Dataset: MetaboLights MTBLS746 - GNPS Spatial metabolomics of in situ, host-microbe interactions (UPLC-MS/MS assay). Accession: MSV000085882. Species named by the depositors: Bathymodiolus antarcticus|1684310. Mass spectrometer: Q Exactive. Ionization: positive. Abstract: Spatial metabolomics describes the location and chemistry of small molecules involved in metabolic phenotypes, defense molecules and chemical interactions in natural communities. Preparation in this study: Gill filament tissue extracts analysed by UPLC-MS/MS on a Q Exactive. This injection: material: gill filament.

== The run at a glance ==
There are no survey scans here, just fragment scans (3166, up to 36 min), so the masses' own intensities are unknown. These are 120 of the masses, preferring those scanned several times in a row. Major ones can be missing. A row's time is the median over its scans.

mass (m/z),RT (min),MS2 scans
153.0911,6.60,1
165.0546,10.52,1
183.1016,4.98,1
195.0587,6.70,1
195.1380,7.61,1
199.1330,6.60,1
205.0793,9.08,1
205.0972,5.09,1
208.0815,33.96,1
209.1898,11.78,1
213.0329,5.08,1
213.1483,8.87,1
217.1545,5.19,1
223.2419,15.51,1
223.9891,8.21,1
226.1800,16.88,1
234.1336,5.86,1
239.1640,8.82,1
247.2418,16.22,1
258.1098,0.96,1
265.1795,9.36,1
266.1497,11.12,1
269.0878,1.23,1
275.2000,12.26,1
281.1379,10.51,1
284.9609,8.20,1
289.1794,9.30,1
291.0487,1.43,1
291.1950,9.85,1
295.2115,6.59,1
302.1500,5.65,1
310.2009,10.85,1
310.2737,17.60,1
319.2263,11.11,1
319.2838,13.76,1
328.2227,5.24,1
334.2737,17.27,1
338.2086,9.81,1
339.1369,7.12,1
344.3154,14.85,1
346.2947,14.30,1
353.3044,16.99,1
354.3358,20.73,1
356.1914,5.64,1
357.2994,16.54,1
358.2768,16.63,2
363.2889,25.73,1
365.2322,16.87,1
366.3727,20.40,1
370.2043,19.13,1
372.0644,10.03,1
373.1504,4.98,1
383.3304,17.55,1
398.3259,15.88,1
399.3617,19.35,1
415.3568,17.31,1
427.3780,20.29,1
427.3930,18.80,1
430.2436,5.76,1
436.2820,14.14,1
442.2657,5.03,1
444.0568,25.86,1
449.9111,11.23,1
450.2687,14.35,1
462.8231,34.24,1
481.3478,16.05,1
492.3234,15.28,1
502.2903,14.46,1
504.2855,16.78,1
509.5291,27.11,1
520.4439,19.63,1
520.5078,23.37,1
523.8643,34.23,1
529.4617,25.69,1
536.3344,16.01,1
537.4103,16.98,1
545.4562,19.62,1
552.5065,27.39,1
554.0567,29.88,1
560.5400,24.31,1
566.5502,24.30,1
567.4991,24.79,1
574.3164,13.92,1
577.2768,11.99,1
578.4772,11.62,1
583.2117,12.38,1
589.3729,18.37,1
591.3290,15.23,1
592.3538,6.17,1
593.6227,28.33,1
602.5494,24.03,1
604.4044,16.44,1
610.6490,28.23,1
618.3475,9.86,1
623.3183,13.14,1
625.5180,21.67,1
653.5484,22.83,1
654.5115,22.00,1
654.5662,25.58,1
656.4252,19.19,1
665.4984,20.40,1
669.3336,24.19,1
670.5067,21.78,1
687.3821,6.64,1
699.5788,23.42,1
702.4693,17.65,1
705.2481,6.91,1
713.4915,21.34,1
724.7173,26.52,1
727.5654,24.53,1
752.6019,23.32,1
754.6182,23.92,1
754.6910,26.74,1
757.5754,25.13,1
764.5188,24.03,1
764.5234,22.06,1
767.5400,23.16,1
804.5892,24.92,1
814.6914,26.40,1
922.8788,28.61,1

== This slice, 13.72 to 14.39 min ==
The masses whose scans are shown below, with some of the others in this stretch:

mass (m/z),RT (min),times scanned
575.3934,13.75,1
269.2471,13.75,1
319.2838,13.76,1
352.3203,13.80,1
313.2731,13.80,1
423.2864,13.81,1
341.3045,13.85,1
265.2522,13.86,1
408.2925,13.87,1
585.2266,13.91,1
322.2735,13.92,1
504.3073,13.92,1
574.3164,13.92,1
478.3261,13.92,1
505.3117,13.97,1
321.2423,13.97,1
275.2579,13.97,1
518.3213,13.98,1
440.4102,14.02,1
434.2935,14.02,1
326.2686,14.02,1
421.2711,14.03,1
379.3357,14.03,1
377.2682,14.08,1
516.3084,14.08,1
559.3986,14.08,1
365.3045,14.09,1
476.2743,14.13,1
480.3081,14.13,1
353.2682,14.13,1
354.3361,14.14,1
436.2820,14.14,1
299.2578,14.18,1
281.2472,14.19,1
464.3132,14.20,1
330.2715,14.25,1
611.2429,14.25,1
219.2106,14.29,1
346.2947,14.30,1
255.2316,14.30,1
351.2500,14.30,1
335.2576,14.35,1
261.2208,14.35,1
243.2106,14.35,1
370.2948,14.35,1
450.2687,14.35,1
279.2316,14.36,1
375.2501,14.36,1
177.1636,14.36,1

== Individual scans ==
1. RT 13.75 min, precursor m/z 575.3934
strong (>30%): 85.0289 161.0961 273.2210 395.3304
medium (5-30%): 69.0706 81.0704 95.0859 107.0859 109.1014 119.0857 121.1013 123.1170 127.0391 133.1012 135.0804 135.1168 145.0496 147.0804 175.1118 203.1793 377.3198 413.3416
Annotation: C34H55O7+; most likely C34H54O7 as [M+H]+. No structure assigned. (p = 0.75).
Peak assignments:
69.0706: C5H9+
81.0704: C6H9+
85.0289: C4H5O2+
95.0859: C7H11+
107.0859: C8H11+
109.1014: C8H13+
119.0857: C9H11+
121.1013: C9H13+
123.1170: C9H15+
127.0391: C6H7O3+
133.1012: C10H13+
135.0804: C9H11O+
135.1168: C10H15+
145.0496: C6H9O4+
147.0804: C10H11O+
161.0961: C11H13O+
175.1118: C12H15O+
203.1793: C15H23+
273.2210: C19H29O+
413.3416: C28H45O2+

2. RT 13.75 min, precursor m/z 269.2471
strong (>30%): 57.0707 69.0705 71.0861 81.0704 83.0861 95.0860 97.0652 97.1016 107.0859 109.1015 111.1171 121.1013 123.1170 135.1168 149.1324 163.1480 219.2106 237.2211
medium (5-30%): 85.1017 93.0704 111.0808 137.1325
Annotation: The ion is C17H33O2+. (p = 1.00). Likely class: Fatty Acyls.
Chance of each structure for C17H34O3 [M+H-H2O]+:
methyl 7-hydroxyhexadecanoate, CCCCCCCCCC(O)CCCCCC(=O)OC 0.07
methyl 10-hydroxyhexadecanoate, CCCCCCC(O)CCCCCCCCC(=O)OC 0.07
methyl 8-hydroxyhexadecanoate, CCCCCCCCC(O)CCCCCCC(=O)OC 0.06
methyl 6-hydroxyhexadecanoate, CCCCCCCCCCC(O)CCCCC(=O)OC 0.05
methyl 9-hydroxyhexadecanoate, CCCCCCCC(O)CCCCCCCC(=O)OC 0.03
none of these 0.72
Peak assignments:
57.0707: C4H9+
69.0705: C5H9+
71.0861: C5H11+
81.0704: C6H9+
83.0861: C6H11+
85.1017: C6H13+
93.0704: C7H9+
95.0860: C7H11+
97.0652: C6H9O+
97.1016: C7H13+
107.0859: C8H11+
109.1015: C8H13+
111.0808: C7H11O+
111.1171: C8H15+
121.1013: C9H13+
123.1170: C9H15+
135.1168: C10H15+
137.1325: C10H17+
219.2106: C16H27+
237.2211: C16H29O+

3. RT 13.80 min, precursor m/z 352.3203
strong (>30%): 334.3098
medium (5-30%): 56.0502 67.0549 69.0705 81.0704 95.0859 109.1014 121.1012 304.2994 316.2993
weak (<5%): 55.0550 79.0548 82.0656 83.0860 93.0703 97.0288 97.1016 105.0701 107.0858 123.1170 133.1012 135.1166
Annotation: The ion is C22H42NO2+.

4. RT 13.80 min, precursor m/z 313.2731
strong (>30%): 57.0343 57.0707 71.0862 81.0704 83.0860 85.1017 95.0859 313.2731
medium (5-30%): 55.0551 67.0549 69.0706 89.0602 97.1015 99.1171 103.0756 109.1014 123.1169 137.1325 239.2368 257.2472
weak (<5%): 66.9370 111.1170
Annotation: [M+H-H2O]+ of MG 16:0, C19H38O4. (p = 0.92).
Peak assignments:
55.0551: C4H7+
57.0343: C3H5O+
57.0707: C4H9+
67.0549: C5H7+
69.0706: C5H9+
71.0862: C5H11+
81.0704: C6H9+
83.0860: C6H11+
85.1017: C6H13+
95.0859: C7H11+
97.1015: C7H13+
99.1171: C7H15+
103.0756: C5H11O2+
109.1014: C8H13+
111.1170: C8H15+
123.1169: C9H15+
137.1325: C10H17+
239.2368: C16H31O+
257.2472: C16H33O2+
313.2731: C19H37O3+ precursor

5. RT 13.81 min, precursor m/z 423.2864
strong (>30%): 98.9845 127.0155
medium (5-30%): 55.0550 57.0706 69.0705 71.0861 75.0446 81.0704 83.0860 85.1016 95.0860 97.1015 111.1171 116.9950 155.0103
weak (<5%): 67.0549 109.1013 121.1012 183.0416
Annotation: C21H44O6P+; most likely C21H43O6P as [M+H]+. No structure assigned. (p = 0.84).
Peak assignments:
55.0550: C4H7+
57.0706: C4H9+
69.0705: C5H9+
71.0861: C5H11+
75.0446: C3H7O2+
81.0704: C6H9+
83.0860: C6H11+
85.1016: C6H13+
95.0860: C7H11+
97.1015: C7H13+
98.9845: H4O4P+
109.1013: C8H13+
111.1171: C8H15+
127.0155: C2H8O4P+
155.0103: C3H8O5P+

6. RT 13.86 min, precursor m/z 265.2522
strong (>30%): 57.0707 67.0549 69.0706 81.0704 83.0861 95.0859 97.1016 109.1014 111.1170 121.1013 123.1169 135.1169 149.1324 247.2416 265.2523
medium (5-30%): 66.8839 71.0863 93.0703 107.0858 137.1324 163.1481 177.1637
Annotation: C18H33O+; most likely C18H34O2 as [M+H-H2O]+. No structure assigned. (p = 0.92).
Peak assignments:
57.0707: C4H9+
67.0549: C5H7+
69.0706: C5H9+
71.0863: C5H11+
81.0704: C6H9+
83.0861: C6H11+
93.0703: C7H9+
95.0859: C7H11+
97.1016: C7H13+
107.0858: C8H11+
109.1014: C8H13+
111.1170: C8H15+
121.1013: C9H13+
123.1169: C9H15+
135.1169: C10H15+
137.1324: C10H17+
149.1324: C11H17+
163.1481: C12H19+
177.1637: C13H21+
247.2416: C18H31+
265.2523: C18H33O+ precursor

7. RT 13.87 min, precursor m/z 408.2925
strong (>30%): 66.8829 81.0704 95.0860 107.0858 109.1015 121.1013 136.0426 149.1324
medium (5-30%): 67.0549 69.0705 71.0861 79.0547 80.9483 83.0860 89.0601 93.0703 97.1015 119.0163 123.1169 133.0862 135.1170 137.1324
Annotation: C24H42NO2S+; most likely C24H41NO2S as [M+H]+. No structure assigned. (p = 0.96). Likely class: Prenol lipids.
Chance of each structure for C24H41NO2S [M+H]+:
COC(=O)C(N)CSCC=C(C)CCC=C(C)CCC=C(C)CCC=C(C)C 0.37
COC(=O)C(CS)NCC=C(C)CCC=C(C)CCC=C(C)CCC=C(C)C 0.04
COC(=O)C(N)CSC(C=C(C)CCC=C(C)C)CC=C(C)CCC=C(C)C 0.03
none of these 0.56
Peak assignments:
67.0549: C5H7+
69.0705: C5H9+
71.0861: C5H11+
79.0547: C6H7+
81.0704: C6H9+
83.0860: C6H11+
93.0703: C7H9+
95.0860: C7H11+
97.1015: C7H13+
107.0858: C8H11+
109.1015: C8H13+
119.0163: C4H7O2S+
121.1013: C9H13+
123.1169: C9H15+
135.1170: C10H15+
136.0426: C4H10NO2S+
137.1324: C10H17+
149.1324: C11H17+

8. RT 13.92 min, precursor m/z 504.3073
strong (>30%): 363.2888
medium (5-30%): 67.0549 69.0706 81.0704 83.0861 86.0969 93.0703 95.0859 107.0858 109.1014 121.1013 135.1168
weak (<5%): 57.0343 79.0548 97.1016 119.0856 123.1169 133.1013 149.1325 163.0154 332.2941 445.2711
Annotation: LPE 20:3, C25H46NO7P, [M+H]+; lysophosphatidylethanolamine by its class-specific fragments. Double-bond position and branching are not determined.
Peak assignments:
57.0343: C3H5O+
67.0549: C5H7+
69.0706: C5H9+
79.0548: C6H7+
81.0704: C6H9+
83.0861: C6H11+
93.0703: C7H9+
95.0859: C7H11+
107.0858: C8H11+
109.1014: C8H13+
121.1013: C9H13+
123.1169: C9H15+
133.1013: C10H13+
135.1168: C10H15+
163.0154: C5H8O4P+
445.2711: C23H42O6P+

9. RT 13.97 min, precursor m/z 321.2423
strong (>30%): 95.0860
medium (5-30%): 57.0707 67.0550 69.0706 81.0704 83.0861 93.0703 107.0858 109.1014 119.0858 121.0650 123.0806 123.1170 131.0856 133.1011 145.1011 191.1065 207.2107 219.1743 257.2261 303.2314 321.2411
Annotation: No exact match. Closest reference: FA 20:2;O ([M+H-H2O]+ 307.2632), shifted by +13.9793 (+O -H2). That gives C20H33O3+. The scaffold is a hypothesis.
Peak assignments:
57.0707: C4H9+
67.0550: C5H7+
69.0706: C5H9+
81.0704: C6H9+
83.0861: C6H11+
93.0703: C7H9+
95.0860: C7H11+
107.0858: C8H11+
109.1014: C8H13+
119.0858: C9H11+
121.0650: C8H9O+
123.0806: C8H11O+
123.1170: C9H15+
131.0856: C10H11+
133.1011: C10H13+
145.1011: C11H13+
191.1065: C12H15O2+
321.2411: C20H33O3+ precursor

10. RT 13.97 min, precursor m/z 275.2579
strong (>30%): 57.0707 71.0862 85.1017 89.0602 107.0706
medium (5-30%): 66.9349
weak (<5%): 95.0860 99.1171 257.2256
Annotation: Tentatively 2-(2-dodecoxyethoxy)ethanol, CCCCCCCCCCCCOCCOCCO or a related isomer (C16H34O3, [M+H]+). (p = 0.51).
Chance of each structure for C16H34O3 [M+H]+:
2-(2-dodecoxyethoxy)ethanol, CCCCCCCCCCCCOCCOCCO 0.45
none of these 0.55
Peak assignments:
57.0707: C4H9+
71.0862: C5H11+
85.1017: C6H13+
107.0706: C4H11O3+

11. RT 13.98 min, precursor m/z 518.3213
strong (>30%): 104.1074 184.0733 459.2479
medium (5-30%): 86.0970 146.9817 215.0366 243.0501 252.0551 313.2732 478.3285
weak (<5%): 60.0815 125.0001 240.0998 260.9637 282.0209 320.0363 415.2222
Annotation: C24H50NO7P, seen as [M+Na]+: LPC 16:0. Branching and the place of the chain on the backbone are not determined.
Peak assignments:
86.0970: C5H12N+
104.1074: C5H14NO+
146.9817: C2H5NaO4P+
415.2222: C19H37NaO6P+
459.2479: C21H41NaO7P+

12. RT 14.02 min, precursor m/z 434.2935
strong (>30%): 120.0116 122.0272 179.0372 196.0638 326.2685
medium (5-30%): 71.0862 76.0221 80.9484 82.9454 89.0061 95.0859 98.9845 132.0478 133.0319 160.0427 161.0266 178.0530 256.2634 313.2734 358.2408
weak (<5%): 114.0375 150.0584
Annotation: Tentatively CCCCCCCCCCCCCCCC(=O)NC(CSCC(O)CO)C(=O)O or a related isomer (C22H43NO5S, [M+H]+). (p = 0.51).
Peak assignments:
71.0862: C5H11+
76.0221: C2H6NS+
89.0061: C3H5OS+
95.0859: C7H11+
114.0375: C5H8NS+
120.0116: C3H6NO2S+
122.0272: C3H8NO2S+
132.0478: C5H10NOS+
133.0319: C5H9O2S+
150.0584: C5H12NO2S+
160.0427: C6H10NO2S+
161.0266: C6H9O3S+
178.0530: C6H12NO3S+
179.0372: C6H11O4S+
196.0638: C6H14NO4S+
256.2634: C16H34NO+
313.2734: C19H37O3+
358.2408: C19H36NO3S+

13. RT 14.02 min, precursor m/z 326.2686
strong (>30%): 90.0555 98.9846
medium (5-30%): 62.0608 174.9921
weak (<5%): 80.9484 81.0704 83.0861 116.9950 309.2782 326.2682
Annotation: Ion formula probably C19H36NO3+. Much of the strong signal is not assigned to this ion.

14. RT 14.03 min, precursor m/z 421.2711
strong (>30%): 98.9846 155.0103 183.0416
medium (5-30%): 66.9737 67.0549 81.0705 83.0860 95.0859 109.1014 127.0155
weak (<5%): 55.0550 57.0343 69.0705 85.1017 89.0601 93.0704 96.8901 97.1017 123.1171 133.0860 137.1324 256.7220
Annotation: Ion formula probably C21H42O6P+. (p = 0.58).
Peak assignments:
67.0549: C5H7+
69.0705: C5H9+
81.0705: C6H9+
83.0860: C6H11+
95.0859: C7H11+
97.1017: C7H13+
98.9846: H4O4P+
109.1014: C8H13+
127.0155: C2H8O4P+
155.0103: C3H8O5P+
183.0416: C5H12O5P+

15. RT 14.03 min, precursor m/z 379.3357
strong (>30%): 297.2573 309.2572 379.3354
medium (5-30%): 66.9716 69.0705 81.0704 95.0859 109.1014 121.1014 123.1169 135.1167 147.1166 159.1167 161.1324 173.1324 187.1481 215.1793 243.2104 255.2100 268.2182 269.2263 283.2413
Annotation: The ion is C28H43+. (p = 0.93).
Peak assignments:
69.0705: C5H9+
81.0704: C6H9+
95.0859: C7H11+
109.1014: C8H13+
121.1014: C9H13+
123.1169: C9H15+
135.1167: C10H15+
147.1166: C11H15+
159.1167: C12H15+
161.1324: C12H17+
173.1324: C13H17+
187.1481: C14H19+
215.1793: C16H23+
243.2104: C18H27+
268.2182: C20H28+•
269.2263: C20H29+
379.3354: C28H43+ precursor

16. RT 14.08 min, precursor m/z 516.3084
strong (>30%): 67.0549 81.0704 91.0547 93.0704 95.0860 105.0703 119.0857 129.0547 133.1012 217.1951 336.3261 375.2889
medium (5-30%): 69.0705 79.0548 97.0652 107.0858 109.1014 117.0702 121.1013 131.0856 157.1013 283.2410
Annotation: The ion is C26H47NO7P+. (p = 0.99).
Peak assignments:
67.0549: C5H7+
69.0705: C5H9+
79.0548: C6H7+
81.0704: C6H9+
91.0547: C7H7+
93.0704: C7H9+
95.0860: C7H11+
97.0652: C6H9O+
105.0703: C8H9+
107.0858: C8H11+
109.1014: C8H13+
117.0702: C9H9+
119.0857: C9H11+
121.1013: C9H13+
129.0547: C6H9O3+
131.0856: C10H11+
133.1012: C10H13+
157.1013: C12H13+
217.1951: C16H25+
336.3261: C22H42NO+

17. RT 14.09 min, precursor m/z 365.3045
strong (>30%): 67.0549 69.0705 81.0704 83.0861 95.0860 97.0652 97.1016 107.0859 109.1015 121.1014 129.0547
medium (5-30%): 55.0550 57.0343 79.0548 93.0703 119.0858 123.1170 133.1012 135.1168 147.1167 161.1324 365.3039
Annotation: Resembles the [M+H-H2O]+ spectrum of MG 16:1 (m/z 311.2581); the precursor differs by +C4H6. That gives C23H41O3+. The scaffold is a hypothesis.
Peak assignments:
55.0550: C4H7+
57.0343: C3H5O+
67.0549: C5H7+
69.0705: C5H9+
79.0548: C6H7+
81.0704: C6H9+
83.0861: C6H11+
93.0703: C7H9+
95.0860: C7H11+
97.0652: C6H9O+
97.1016: C7H13+
107.0859: C8H11+
109.1015: C8H13+
121.1014: C9H13+
123.1170: C9H15+
133.1012: C10H13+
135.1168: C10H15+
147.1167: C11H15+
161.1324: C12H17+
365.3039: C23H41O3+ precursor

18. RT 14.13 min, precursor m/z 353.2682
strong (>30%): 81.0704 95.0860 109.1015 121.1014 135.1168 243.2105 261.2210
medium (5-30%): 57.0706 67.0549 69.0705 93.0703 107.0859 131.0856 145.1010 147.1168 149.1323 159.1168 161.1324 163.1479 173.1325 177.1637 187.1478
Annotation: C21H37O4+; most likely C21H36O4 as [M+H]+. No structure assigned. (p = 0.95).
Peak assignments:
57.0706: C4H9+
67.0549: C5H7+
69.0705: C5H9+
81.0704: C6H9+
93.0703: C7H9+
95.0860: C7H11+
107.0859: C8H11+
109.1015: C8H13+
121.1014: C9H13+
131.0856: C10H11+
135.1168: C10H15+
145.1010: C11H13+
147.1168: C11H15+
149.1323: C11H17+
159.1168: C12H15+
161.1324: C12H17+
163.1479: C12H19+
173.1325: C13H17+
177.1637: C13H21+
187.1478: C14H19+
243.2105: C18H27+
261.2210: C18H29O+

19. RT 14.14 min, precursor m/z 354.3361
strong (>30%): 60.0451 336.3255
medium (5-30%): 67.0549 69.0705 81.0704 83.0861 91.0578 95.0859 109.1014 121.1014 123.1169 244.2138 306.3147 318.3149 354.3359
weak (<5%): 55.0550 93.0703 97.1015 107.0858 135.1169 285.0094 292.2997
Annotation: C22H44NO2+; most likely C22H43NO2 as [M+H]+. No structure assigned. (p = 0.92).
Peak assignments:
60.0451: C2H6NO+
67.0549: C5H7+
69.0705: C5H9+
81.0704: C6H9+
83.0861: C6H11+
93.0703: C7H9+
95.0859: C7H11+
97.1015: C7H13+
107.0858: C8H11+
109.1014: C8H13+
121.1014: C9H13+
123.1169: C9H15+
135.1169: C10H15+
292.2997: C20H38N+
354.3359: C22H44NO2+ precursor

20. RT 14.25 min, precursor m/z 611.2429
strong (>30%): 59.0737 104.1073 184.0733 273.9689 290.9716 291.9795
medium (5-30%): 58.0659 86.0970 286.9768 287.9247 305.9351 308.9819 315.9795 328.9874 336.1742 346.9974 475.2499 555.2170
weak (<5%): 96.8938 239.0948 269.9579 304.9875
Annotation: Low-mass fragments fit 104.1073 C5H14NO+, 86.0970 C5H12N+.

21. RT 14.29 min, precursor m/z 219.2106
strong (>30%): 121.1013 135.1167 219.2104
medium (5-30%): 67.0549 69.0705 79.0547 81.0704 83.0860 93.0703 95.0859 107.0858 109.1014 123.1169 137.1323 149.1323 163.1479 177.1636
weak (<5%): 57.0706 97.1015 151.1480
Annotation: The ion is C16H27+. (p = 1.00).
Peak assignments:
67.0549: C5H7+
69.0705: C5H9+
79.0547: C6H7+
81.0704: C6H9+
83.0860: C6H11+
93.0703: C7H9+
95.0859: C7H11+
97.1015: C7H13+
107.0858: C8H11+
109.1014: C8H13+
121.1013: C9H13+
123.1169: C9H15+
135.1167: C10H15+
137.1323: C10H17+
149.1323: C11H17+
151.1480: C11H19+
163.1479: C12H19+
177.1636: C13H21+
219.2104: C16H27+ precursor

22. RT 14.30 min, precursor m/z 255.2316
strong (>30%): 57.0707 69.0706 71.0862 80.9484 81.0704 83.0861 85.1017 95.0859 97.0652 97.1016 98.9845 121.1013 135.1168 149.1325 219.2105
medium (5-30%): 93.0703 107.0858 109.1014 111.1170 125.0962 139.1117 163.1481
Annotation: The ion is C16H31O2+. (p = 1.00).
Peak assignments:
57.0707: C4H9+
69.0706: C5H9+
71.0862: C5H11+
81.0704: C6H9+
83.0861: C6H11+
85.1017: C6H13+
93.0703: C7H9+
95.0859: C7H11+
97.0652: C6H9O+
97.1016: C7H13+
107.0858: C8H11+
109.1014: C8H13+
111.1170: C8H15+
121.1013: C9H13+
125.0962: C8H13O+
135.1168: C10H15+
139.1117: C9H15O+
219.2105: C16H27+

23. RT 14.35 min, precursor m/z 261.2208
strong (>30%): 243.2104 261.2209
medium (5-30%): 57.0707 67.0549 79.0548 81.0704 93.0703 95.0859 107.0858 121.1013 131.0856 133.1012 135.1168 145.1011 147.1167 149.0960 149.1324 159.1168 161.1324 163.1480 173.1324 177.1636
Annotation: The ion is C18H29O+. (p = 1.00).
Peak assignments:
57.0707: C4H9+
67.0549: C5H7+
79.0548: C6H7+
81.0704: C6H9+
93.0703: C7H9+
95.0859: C7H11+
107.0858: C8H11+
121.1013: C9H13+
131.0856: C10H11+
133.1012: C10H13+
135.1168: C10H15+
145.1011: C11H13+
147.1167: C11H15+
149.0960: C10H13O+
149.1324: C11H17+
159.1168: C12H15+
161.1324: C12H17+
163.1480: C12H19+
173.1324: C13H17+
177.1636: C13H21+
243.2104: C18H27+
261.2209: C18H29O+ precursor

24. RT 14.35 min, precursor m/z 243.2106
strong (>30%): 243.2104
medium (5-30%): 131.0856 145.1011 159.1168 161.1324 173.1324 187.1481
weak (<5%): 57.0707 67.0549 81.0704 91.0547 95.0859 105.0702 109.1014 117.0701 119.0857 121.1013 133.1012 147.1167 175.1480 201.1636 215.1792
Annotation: The ion is C18H27+. (p = 1.00).
Peak assignments:
57.0707: C4H9+
67.0549: C5H7+
81.0704: C6H9+
91.0547: C7H7+
95.0859: C7H11+
105.0702: C8H9+
109.1014: C8H13+
117.0701: C9H9+
119.0857: C9H11+
121.1013: C9H13+
131.0856: C10H11+
133.1012: C10H13+
145.1011: C11H13+
147.1167: C11H15+
159.1168: C12H15+
161.1324: C12H17+
173.1324: C13H17+
175.1480: C13H19+
187.1481: C14H19+
201.1636: C15H21+
215.1792: C16H23+
243.2104: C18H27+ precursor

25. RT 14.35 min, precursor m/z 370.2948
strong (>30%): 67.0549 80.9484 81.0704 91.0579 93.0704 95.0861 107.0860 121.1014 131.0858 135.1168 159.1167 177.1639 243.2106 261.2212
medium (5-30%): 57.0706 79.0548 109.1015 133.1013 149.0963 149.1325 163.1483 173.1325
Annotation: Level 3: C21H36O4 | [M+NH4]+ | MG 18:3 or isomer. Double-bond position and branching are not determined.
Peak assignments:
79.0548: C6H7+
81.0704: C6H9+
93.0704: C7H9+
95.0861: C7H11+
107.0860: C8H11+
109.1015: C8H13+
121.1014: C9H13+
131.0858: C10H11+
133.1013: C10H13+
135.1168: C10H15+
149.1325: C11H17+
159.1167: C12H15+
163.1483: C12H19+
173.1325: C13H17+
243.2106: C18H27+
261.2212: C18H29O+

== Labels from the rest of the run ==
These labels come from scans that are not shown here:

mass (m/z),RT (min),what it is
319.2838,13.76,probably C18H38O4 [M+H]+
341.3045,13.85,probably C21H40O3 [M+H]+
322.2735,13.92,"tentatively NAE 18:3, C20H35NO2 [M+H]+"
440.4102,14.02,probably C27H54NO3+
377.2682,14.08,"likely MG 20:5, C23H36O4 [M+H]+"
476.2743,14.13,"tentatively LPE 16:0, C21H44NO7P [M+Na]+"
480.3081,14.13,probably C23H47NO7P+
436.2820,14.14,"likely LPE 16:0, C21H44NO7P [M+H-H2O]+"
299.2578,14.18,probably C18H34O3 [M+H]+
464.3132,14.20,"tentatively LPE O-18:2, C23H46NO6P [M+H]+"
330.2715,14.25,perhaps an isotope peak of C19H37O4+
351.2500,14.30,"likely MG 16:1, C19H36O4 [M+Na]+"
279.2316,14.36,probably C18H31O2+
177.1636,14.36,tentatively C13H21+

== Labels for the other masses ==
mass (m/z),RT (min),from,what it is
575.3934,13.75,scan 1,probably C34H54O7 [M+H]+
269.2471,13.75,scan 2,C17H33O2+
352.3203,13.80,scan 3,probably C22H42NO2+
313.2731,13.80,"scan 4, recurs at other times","MG 16:0, C19H38O4 [M+H-H2O]+ (perhaps background, or a peak's tail)"
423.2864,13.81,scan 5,probably C21H43O6P [M+H]+
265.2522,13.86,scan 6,probably C18H34O2 [M+H-H2O]+
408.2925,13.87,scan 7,probably C24H41NO2S [M+H]+
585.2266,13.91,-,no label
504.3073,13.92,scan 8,"LPE 20:3, C25H46NO7P [M+H]+"
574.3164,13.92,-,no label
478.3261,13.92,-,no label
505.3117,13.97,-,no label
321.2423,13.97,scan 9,C20H33O3+
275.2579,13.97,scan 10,"tentatively 2-(2-dodecoxyethoxy)ethanol or an isomer, C16H34O3 [M+H]+, usually a lab contaminant"
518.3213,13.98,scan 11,"putatively LPC 16:0, C24H50NO7P [M+Na]+"
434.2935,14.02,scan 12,"tentatively CCCCCCCCCCCCCCCC(=O)NC(CSCC(O)CO)C(=O)O or an isomer, C22H43NO5S [M+H]+"
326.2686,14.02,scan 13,tentatively C19H36NO3+ (the spectrum may be mixed)
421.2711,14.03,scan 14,tentatively C21H42O6P+
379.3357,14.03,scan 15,C28H43+
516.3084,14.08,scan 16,C26H47NO7P+
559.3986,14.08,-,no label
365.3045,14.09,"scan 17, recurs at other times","C23H41O3+ (perhaps background, or a peak's tail)"
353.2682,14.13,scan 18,probably C21H36O4 [M+H]+
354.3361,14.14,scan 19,probably C22H43NO2 [M+H]+
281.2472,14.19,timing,probably [M+H-H2O]+ of the molecule that gives 299.2578 (C18H34O3)
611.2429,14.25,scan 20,no label
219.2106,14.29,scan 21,C16H27+
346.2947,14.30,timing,probably [M+NH4]+ of the molecule that gives 351.2500 (likely MG 16:1)
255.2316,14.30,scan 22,C16H31O2+
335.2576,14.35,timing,probably [M+H-H2O]+ of the molecule that gives 370.2948 (tentatively MG 18:3 or an isomer)
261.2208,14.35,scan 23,C18H29O+
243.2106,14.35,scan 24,C18H27+
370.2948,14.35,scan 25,"tentatively MG 18:3 or an isomer, C21H36O4 [M+NH4]+"
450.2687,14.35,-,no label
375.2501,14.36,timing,probably [M+Na]+ of the molecule that gives 370.2948 (tentatively MG 18:3 or an isomer)

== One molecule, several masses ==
- At 14.18 min, 2 masses probably come from one molecule, C18H34O3: 299.2578 [M+H]+ and 281.2472 [M+H-H2O]+.
- At 14.30 min, 2 masses probably come from one molecule, likely MG 16:1 (C19H36O4): 351.2500 [M+Na]+ and 346.2947 [M+NH4]+.
- At 14.35 min, 3 masses probably come from one molecule, tentatively MG 18:3 or an isomer (C21H36O4): 370.2948 [M+NH4]+, 375.2501 [M+Na]+ and 335.2576 [M+H-H2O]+.